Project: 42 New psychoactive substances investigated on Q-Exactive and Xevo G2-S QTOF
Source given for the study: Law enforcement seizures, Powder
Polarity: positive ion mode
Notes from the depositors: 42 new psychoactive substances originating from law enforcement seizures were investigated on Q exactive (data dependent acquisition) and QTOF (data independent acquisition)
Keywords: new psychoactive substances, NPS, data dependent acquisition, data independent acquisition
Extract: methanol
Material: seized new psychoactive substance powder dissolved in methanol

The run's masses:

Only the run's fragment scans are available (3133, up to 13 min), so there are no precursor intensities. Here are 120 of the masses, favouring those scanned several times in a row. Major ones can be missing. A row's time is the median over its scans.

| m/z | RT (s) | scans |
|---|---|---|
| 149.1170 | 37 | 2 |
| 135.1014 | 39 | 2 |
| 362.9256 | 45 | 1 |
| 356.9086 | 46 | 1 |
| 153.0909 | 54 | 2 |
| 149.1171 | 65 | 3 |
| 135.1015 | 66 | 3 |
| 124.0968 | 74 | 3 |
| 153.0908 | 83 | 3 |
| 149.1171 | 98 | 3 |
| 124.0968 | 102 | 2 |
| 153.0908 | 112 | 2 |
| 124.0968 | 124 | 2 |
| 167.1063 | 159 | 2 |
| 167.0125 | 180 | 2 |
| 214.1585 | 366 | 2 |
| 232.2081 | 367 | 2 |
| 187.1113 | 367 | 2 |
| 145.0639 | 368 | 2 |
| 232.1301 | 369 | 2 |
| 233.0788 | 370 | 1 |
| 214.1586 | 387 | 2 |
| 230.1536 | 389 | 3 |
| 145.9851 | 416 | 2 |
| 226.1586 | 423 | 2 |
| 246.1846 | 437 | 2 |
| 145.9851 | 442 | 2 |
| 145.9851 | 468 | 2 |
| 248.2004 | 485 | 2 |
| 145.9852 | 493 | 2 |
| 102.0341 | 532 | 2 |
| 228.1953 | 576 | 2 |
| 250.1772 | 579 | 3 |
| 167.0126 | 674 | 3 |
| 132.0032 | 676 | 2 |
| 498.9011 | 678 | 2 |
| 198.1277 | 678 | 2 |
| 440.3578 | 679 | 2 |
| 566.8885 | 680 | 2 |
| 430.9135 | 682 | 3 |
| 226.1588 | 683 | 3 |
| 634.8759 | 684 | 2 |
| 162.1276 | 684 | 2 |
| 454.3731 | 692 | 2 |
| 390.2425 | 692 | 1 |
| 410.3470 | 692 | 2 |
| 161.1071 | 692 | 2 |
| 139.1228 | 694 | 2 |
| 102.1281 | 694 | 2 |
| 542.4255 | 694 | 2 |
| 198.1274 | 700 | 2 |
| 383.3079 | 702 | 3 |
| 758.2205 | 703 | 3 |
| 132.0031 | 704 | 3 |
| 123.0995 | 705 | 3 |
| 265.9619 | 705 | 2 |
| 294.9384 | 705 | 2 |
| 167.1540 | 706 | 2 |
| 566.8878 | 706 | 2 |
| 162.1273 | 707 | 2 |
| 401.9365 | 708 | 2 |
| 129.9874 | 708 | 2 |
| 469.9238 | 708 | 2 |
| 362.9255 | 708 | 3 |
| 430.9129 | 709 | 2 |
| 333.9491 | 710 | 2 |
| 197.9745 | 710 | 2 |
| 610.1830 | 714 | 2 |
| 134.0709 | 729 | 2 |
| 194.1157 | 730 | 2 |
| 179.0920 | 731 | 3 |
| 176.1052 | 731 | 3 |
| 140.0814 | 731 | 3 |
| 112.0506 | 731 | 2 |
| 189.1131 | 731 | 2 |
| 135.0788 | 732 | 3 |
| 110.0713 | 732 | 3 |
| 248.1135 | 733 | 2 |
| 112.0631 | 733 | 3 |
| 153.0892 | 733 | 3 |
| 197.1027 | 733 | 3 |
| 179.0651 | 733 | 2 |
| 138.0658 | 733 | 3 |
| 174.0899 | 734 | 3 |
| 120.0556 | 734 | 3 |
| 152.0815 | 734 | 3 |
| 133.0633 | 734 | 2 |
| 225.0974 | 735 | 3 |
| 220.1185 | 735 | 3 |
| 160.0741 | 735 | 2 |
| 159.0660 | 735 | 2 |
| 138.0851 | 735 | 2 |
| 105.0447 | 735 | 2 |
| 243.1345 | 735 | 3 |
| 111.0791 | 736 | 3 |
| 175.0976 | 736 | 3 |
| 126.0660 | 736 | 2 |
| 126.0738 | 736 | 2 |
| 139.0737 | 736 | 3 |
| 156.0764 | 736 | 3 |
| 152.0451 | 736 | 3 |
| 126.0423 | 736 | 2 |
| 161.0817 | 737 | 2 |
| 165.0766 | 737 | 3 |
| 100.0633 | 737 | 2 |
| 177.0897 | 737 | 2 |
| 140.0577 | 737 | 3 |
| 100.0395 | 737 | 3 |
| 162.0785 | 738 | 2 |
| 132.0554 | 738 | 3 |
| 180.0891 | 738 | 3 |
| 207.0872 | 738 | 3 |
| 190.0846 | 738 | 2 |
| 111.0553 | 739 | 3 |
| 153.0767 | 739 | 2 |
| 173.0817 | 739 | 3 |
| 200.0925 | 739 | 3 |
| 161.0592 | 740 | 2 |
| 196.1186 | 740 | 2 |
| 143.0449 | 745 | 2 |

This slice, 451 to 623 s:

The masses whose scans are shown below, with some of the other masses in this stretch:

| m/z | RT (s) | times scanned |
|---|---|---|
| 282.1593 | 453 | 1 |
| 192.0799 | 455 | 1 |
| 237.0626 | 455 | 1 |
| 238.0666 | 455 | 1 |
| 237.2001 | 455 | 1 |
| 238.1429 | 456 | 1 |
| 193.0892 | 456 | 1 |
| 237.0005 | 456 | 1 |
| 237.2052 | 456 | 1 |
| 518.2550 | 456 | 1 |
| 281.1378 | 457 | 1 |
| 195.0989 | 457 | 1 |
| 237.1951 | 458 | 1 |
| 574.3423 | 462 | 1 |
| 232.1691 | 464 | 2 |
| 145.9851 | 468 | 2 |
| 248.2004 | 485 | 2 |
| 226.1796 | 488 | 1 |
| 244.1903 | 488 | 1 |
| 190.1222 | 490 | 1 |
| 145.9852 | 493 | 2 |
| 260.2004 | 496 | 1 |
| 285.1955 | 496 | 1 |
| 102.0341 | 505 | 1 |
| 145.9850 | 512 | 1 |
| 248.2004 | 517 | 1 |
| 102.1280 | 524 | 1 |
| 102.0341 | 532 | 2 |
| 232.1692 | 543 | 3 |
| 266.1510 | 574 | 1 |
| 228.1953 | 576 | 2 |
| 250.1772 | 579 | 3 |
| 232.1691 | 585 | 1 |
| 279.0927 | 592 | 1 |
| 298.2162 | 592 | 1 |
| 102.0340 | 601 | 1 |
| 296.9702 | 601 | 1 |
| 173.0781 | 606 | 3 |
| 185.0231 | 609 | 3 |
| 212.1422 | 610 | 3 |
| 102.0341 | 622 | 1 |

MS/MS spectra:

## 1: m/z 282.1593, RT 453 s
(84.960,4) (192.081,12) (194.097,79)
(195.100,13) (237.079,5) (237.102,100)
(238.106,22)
Likely formula C17H19N3O ([M+H]+, ion C17H20N3O+). Confidence 0.99.
Structure candidates for C17H19N3O [M+H]+, most likely first:
  CN(C)C1Cc2ccccc2N(C(N)=O)c2ccccc21 (in silico) 0.14
  none of these 0.86
Peaks:
  192.081: C14H10N+ (C3H10N2O lost)
  194.097: C14H12N+ (C3H8N2O lost)
  237.102: C15H13N2O+ (C2H7N lost)

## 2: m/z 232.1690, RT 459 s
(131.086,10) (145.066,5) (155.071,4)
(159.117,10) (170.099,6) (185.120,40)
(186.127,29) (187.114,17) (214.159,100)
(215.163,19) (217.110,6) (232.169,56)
Likely Indanyl-N-ethylbuphedrone, CCNC(CC)C(=O)c1ccc2c(c1)CCC2 (C15H21NO, [M+H]+). Confidence 0.72.
Structure candidates for C15H21NO [M+H]+, most likely first:
  Indanyl-N-ethylbuphedrone, CCNC(CC)C(=O)c1ccc2c(c1)CCC2 0.72
  none of these 0.28
Peaks:
  131.086: C10H11+ (C5H11NO lost)
  145.066: C10H9O+ (*C(=O)c1ccc2c(c1)CCC2)
  159.117: C12H15+ (C3H7NO lost)
  186.127: C13H16N+ (C2H6O lost)
  214.159: C15H20N+ (H2O lost)
  232.169: C15H22NO+ (precursor)

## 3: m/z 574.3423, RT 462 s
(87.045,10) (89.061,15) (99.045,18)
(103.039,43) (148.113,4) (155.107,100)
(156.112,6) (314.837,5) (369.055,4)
Likely formula C25H48O13 ([M+NH4]+, ion C25H52NO13+). Confidence 0.96. Class: Carboxylic acids and derivatives.
Peaks:
  87.045: C4H7O2+
  89.061: C4H9O2+
  99.045: C5H7O2+
  103.039: C4H7O3+
  155.107: C9H15O2+

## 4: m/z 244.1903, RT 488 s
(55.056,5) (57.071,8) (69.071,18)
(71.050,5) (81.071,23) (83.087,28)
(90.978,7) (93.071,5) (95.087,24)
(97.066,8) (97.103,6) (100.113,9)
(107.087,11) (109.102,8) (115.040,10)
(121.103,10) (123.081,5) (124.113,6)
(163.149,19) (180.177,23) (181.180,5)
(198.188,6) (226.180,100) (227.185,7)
Likely formula C13H25NO3 ([M+H]+, ion C13H26NO3+). Confidence 0.94.
Structure candidates for C13H25NO3 [M+H]+, most likely first:
  13-amino-13-oxotridecanoic acid, NC(=O)CCCCCCCCCCCC(=O)O (in silico) 0.21
  none of these 0.79
Peaks:
  55.056: C4H7+ (C9H19NO3 lost)
  57.071: C4H9+ (C9H17NO3 lost)
  69.071: C5H9+ (C8H17NO3 lost)
  71.050: C4H7O+ (C9H19NO2 lost)
  81.071: C6H9+ (C7H17NO3 lost)
  83.087: C6H11+ (C7H15NO3 lost)
  93.071: C7H9+
  95.087: C7H11+ (C6H15NO3 lost)
  97.066: C6H9O+ (C7H17NO2 lost)
  97.103: C7H13+ (C6H13NO3 lost)
  100.113: C6H14N+ (C7H12O3 lost)
  107.087: C8H11+
  109.102: C8H13+ (C5H13NO3 lost)
  115.040: C5H7O3+ (C8H19N lost)
  121.103: C9H13+
  123.081: C8H11O+
  124.113: C8H14N+ (C5H12O3 lost)
  163.149: C12H19+
  180.177: C12H22N+ (CH2O2 + H2O lost)
  226.180: C13H24NO2+ (H2O lost)

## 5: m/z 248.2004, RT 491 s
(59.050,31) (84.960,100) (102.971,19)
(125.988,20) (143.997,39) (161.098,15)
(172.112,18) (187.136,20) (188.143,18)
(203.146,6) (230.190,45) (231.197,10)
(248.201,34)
Likely formula C16H25NO ([M+H]+, ion C16H26NO+). Some main peaks are unassigned, so the spectrum may be mixed.

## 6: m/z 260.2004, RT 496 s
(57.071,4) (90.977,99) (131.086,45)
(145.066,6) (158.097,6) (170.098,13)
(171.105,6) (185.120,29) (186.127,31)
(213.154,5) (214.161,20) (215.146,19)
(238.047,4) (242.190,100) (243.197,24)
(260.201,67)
Composition C17H26NO+; not identified further. Confidence 0.94.
Peaks:
  57.071: C4H9+
  131.086: C10H11+ (C7H15NO lost)
  145.066: C10H9O+ (C7H17N lost)
  158.097: C11H12N+ (C6H14O lost)
  186.127: C13H16N+ (C4H10O lost)
  214.161: C15H20N+ (C2H6O lost)
  242.190: C17H24N+ (H2O lost)
  260.201: C17H26NO+ (precursor)

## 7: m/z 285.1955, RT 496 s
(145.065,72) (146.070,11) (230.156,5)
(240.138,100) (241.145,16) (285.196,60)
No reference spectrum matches. Tentative formulas, best first: C18H25N2O+, score 0.68. Top candidate: [M+H]+ of C18H24N2O. If C18H25N2O+: assigned ions: 240.138 C16H18NO+, 230.156 C15H20NO+, 145.065 C10H9O+. Mass differences fit C2H7N to 240.138.

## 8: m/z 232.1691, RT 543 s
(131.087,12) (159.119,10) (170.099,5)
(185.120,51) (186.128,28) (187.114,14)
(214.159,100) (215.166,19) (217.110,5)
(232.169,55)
Likely Indanyl-N-ethylbuphedrone, CCNC(CC)C(=O)c1ccc2c(c1)CCC2 (C15H21NO, [M+H]+). Confidence 0.72.
Structure candidates for C15H21NO [M+H]+, most likely first:
  Indanyl-N-ethylbuphedrone, CCNC(CC)C(=O)c1ccc2c(c1)CCC2 0.72
  none of these 0.28
Peaks:
  131.087: C10H11+ (C5H11NO lost)
  170.099: C12H12N+
  186.128: C13H16N+ (C2H6O lost)
  214.159: C15H20N+ (H2O lost)
  232.169: C15H22NO+ (precursor)

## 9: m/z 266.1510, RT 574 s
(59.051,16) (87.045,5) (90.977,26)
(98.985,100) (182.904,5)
Composition C13H25KNO2+; not identified further. This ion alone may not settle the call. Confidence 0.93.
Peaks:
  59.051: C3H7O+
  87.045: C4H7O2+ (C9H18KN lost)
  98.985: C2H4KO2+ (C11H21N lost)

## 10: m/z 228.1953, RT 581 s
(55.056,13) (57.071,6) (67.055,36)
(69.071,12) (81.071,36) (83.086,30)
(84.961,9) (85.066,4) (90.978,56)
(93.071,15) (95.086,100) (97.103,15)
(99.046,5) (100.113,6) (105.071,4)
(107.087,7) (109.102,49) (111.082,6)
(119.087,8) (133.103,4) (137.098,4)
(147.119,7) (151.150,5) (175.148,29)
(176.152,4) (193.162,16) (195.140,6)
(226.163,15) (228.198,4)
Composition C13H26NO2+; not identified further. Confidence 1.00.
Peaks:
  55.056: C4H7+ (C9H19NO2 lost)
  57.071: C4H9+ (C9H17NO2 lost)
  67.055: C5H7+ (C8H19NO2 lost)
  69.071: C5H9+ (C8H17NO2 lost)
  81.071: C6H9+ (C7H17NO2 lost)
  83.086: C6H11+ (C7H15NO2 lost)
  85.066: C5H9O+ (C8H17NO lost)
  93.071: C7H9+
  95.086: C7H11+ (C6H15NO2 lost)
  97.103: C7H13+ (C6H13NO2 lost)
  99.046: C5H7O2+ (C8H19N lost)
  100.113: C6H14N+ (C7H12O2 lost)
  105.071: C8H9+
  107.087: C8H11+
  109.102: C8H13+ (C5H13NO2 lost)
  111.082: C7H11O+ (C6H15NO lost)
  119.087: C9H11+
  133.103: C10H13+
  147.119: C11H15+
  151.150: C11H19+ (C2H7NO2 lost)
  175.148: C13H19+ (2 H2O + NH3 lost)
  228.198: C13H26NO2+ (precursor)

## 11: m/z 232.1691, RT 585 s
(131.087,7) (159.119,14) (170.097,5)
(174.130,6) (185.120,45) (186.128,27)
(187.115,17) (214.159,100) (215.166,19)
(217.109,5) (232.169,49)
Likely Indanyl-N-ethylbuphedrone, CCNC(CC)C(=O)c1ccc2c(c1)CCC2 (C15H21NO, [M+H]+). Confidence 0.72.
Structure candidates for C15H21NO [M+H]+, most likely first:
  Indanyl-N-ethylbuphedrone, CCNC(CC)C(=O)c1ccc2c(c1)CCC2 0.72
  none of these 0.28
Peaks:
  131.087: C10H11+ (C5H11NO lost)
  159.119: C12H15+ (C3H7NO lost)
  170.097: C12H12N+
  174.130: C12H16N+ (C3H6O lost)
  186.128: C13H16N+ (C2H6O lost)
  214.159: C15H20N+ (H2O lost)
  232.169: C15H22NO+ (precursor)

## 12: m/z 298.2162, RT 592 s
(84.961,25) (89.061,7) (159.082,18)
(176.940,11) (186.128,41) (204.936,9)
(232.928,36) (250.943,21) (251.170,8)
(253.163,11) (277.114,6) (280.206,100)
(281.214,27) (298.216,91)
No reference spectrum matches. No formula scored well. Mass differences fit H2O to 280.206. By mass alone: 89.061 C4H9O2+.

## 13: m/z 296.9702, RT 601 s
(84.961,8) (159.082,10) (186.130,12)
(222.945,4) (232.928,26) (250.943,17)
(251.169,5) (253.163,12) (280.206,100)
Reads as inorganic or metal-containing ion. This scan alone may not settle the call. Confidence 0.78.

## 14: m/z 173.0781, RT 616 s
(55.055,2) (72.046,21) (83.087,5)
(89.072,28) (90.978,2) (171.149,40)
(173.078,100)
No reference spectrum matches. No formula scored well.

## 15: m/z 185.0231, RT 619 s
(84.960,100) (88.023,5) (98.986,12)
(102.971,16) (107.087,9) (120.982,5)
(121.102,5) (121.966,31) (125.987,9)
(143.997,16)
Reads as calcium adduct ion (CaC6H8N3Na+). Confidence 0.73.

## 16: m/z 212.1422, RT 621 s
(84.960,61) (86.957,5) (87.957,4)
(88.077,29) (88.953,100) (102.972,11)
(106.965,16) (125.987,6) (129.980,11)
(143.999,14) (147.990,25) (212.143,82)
Ion formula probably C13H19NNa+. This ion alone may not settle the call. Some main peaks are unassigned, so the spectrum may be mixed.

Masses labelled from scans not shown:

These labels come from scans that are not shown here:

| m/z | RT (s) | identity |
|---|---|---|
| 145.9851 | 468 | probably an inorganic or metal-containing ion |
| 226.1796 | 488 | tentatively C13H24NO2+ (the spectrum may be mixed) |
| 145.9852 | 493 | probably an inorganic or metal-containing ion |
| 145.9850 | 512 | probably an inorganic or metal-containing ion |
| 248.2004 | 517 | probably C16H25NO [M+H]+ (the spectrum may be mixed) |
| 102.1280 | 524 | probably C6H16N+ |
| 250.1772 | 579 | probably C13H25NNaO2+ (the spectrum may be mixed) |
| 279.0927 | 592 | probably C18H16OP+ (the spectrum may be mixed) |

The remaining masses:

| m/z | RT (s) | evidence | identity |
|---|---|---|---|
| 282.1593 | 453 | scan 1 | probably C17H19N3O [M+H]+ |
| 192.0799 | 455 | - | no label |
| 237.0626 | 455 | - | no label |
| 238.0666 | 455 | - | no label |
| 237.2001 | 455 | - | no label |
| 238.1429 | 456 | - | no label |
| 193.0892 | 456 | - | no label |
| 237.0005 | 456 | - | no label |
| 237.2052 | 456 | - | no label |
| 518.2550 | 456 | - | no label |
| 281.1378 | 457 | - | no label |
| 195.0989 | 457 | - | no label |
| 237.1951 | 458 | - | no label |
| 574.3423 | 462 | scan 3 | probably C25H48O13 [M+NH4]+ |
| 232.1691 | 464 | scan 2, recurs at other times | likely Indanyl-N-ethylbuphedrone, C15H21NO [M+H]+ (perhaps background, or a peak's tail) |
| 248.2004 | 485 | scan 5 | probably C16H25NO [M+H]+ (the spectrum may be mixed) |
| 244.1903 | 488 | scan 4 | probably C13H25NO3 [M+H]+ |
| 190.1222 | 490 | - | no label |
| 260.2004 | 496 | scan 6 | C17H26NO+ |
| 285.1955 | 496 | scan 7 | no label |
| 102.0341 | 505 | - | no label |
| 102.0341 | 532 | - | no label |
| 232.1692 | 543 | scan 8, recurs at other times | likely Indanyl-N-ethylbuphedrone, C15H21NO [M+H]+ (perhaps background, or a peak's tail) |
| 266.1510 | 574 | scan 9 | probably C13H25KNO2+ |
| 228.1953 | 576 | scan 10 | C13H26NO2+ |
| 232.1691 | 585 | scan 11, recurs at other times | likely Indanyl-N-ethylbuphedrone, C15H21NO [M+H]+ (perhaps background, or a peak's tail) |
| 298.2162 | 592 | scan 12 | no label |
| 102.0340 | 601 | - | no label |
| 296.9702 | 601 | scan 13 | probably an inorganic or metal-containing ion |
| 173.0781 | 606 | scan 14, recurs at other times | no label (perhaps background, or a peak's tail) |
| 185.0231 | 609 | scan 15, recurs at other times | probably a calcium adduct ion (perhaps background, or a peak's tail) |
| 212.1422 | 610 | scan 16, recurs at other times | tentatively C13H19NNa+ (the spectrum may be mixed) (perhaps background, or a peak's tail) |
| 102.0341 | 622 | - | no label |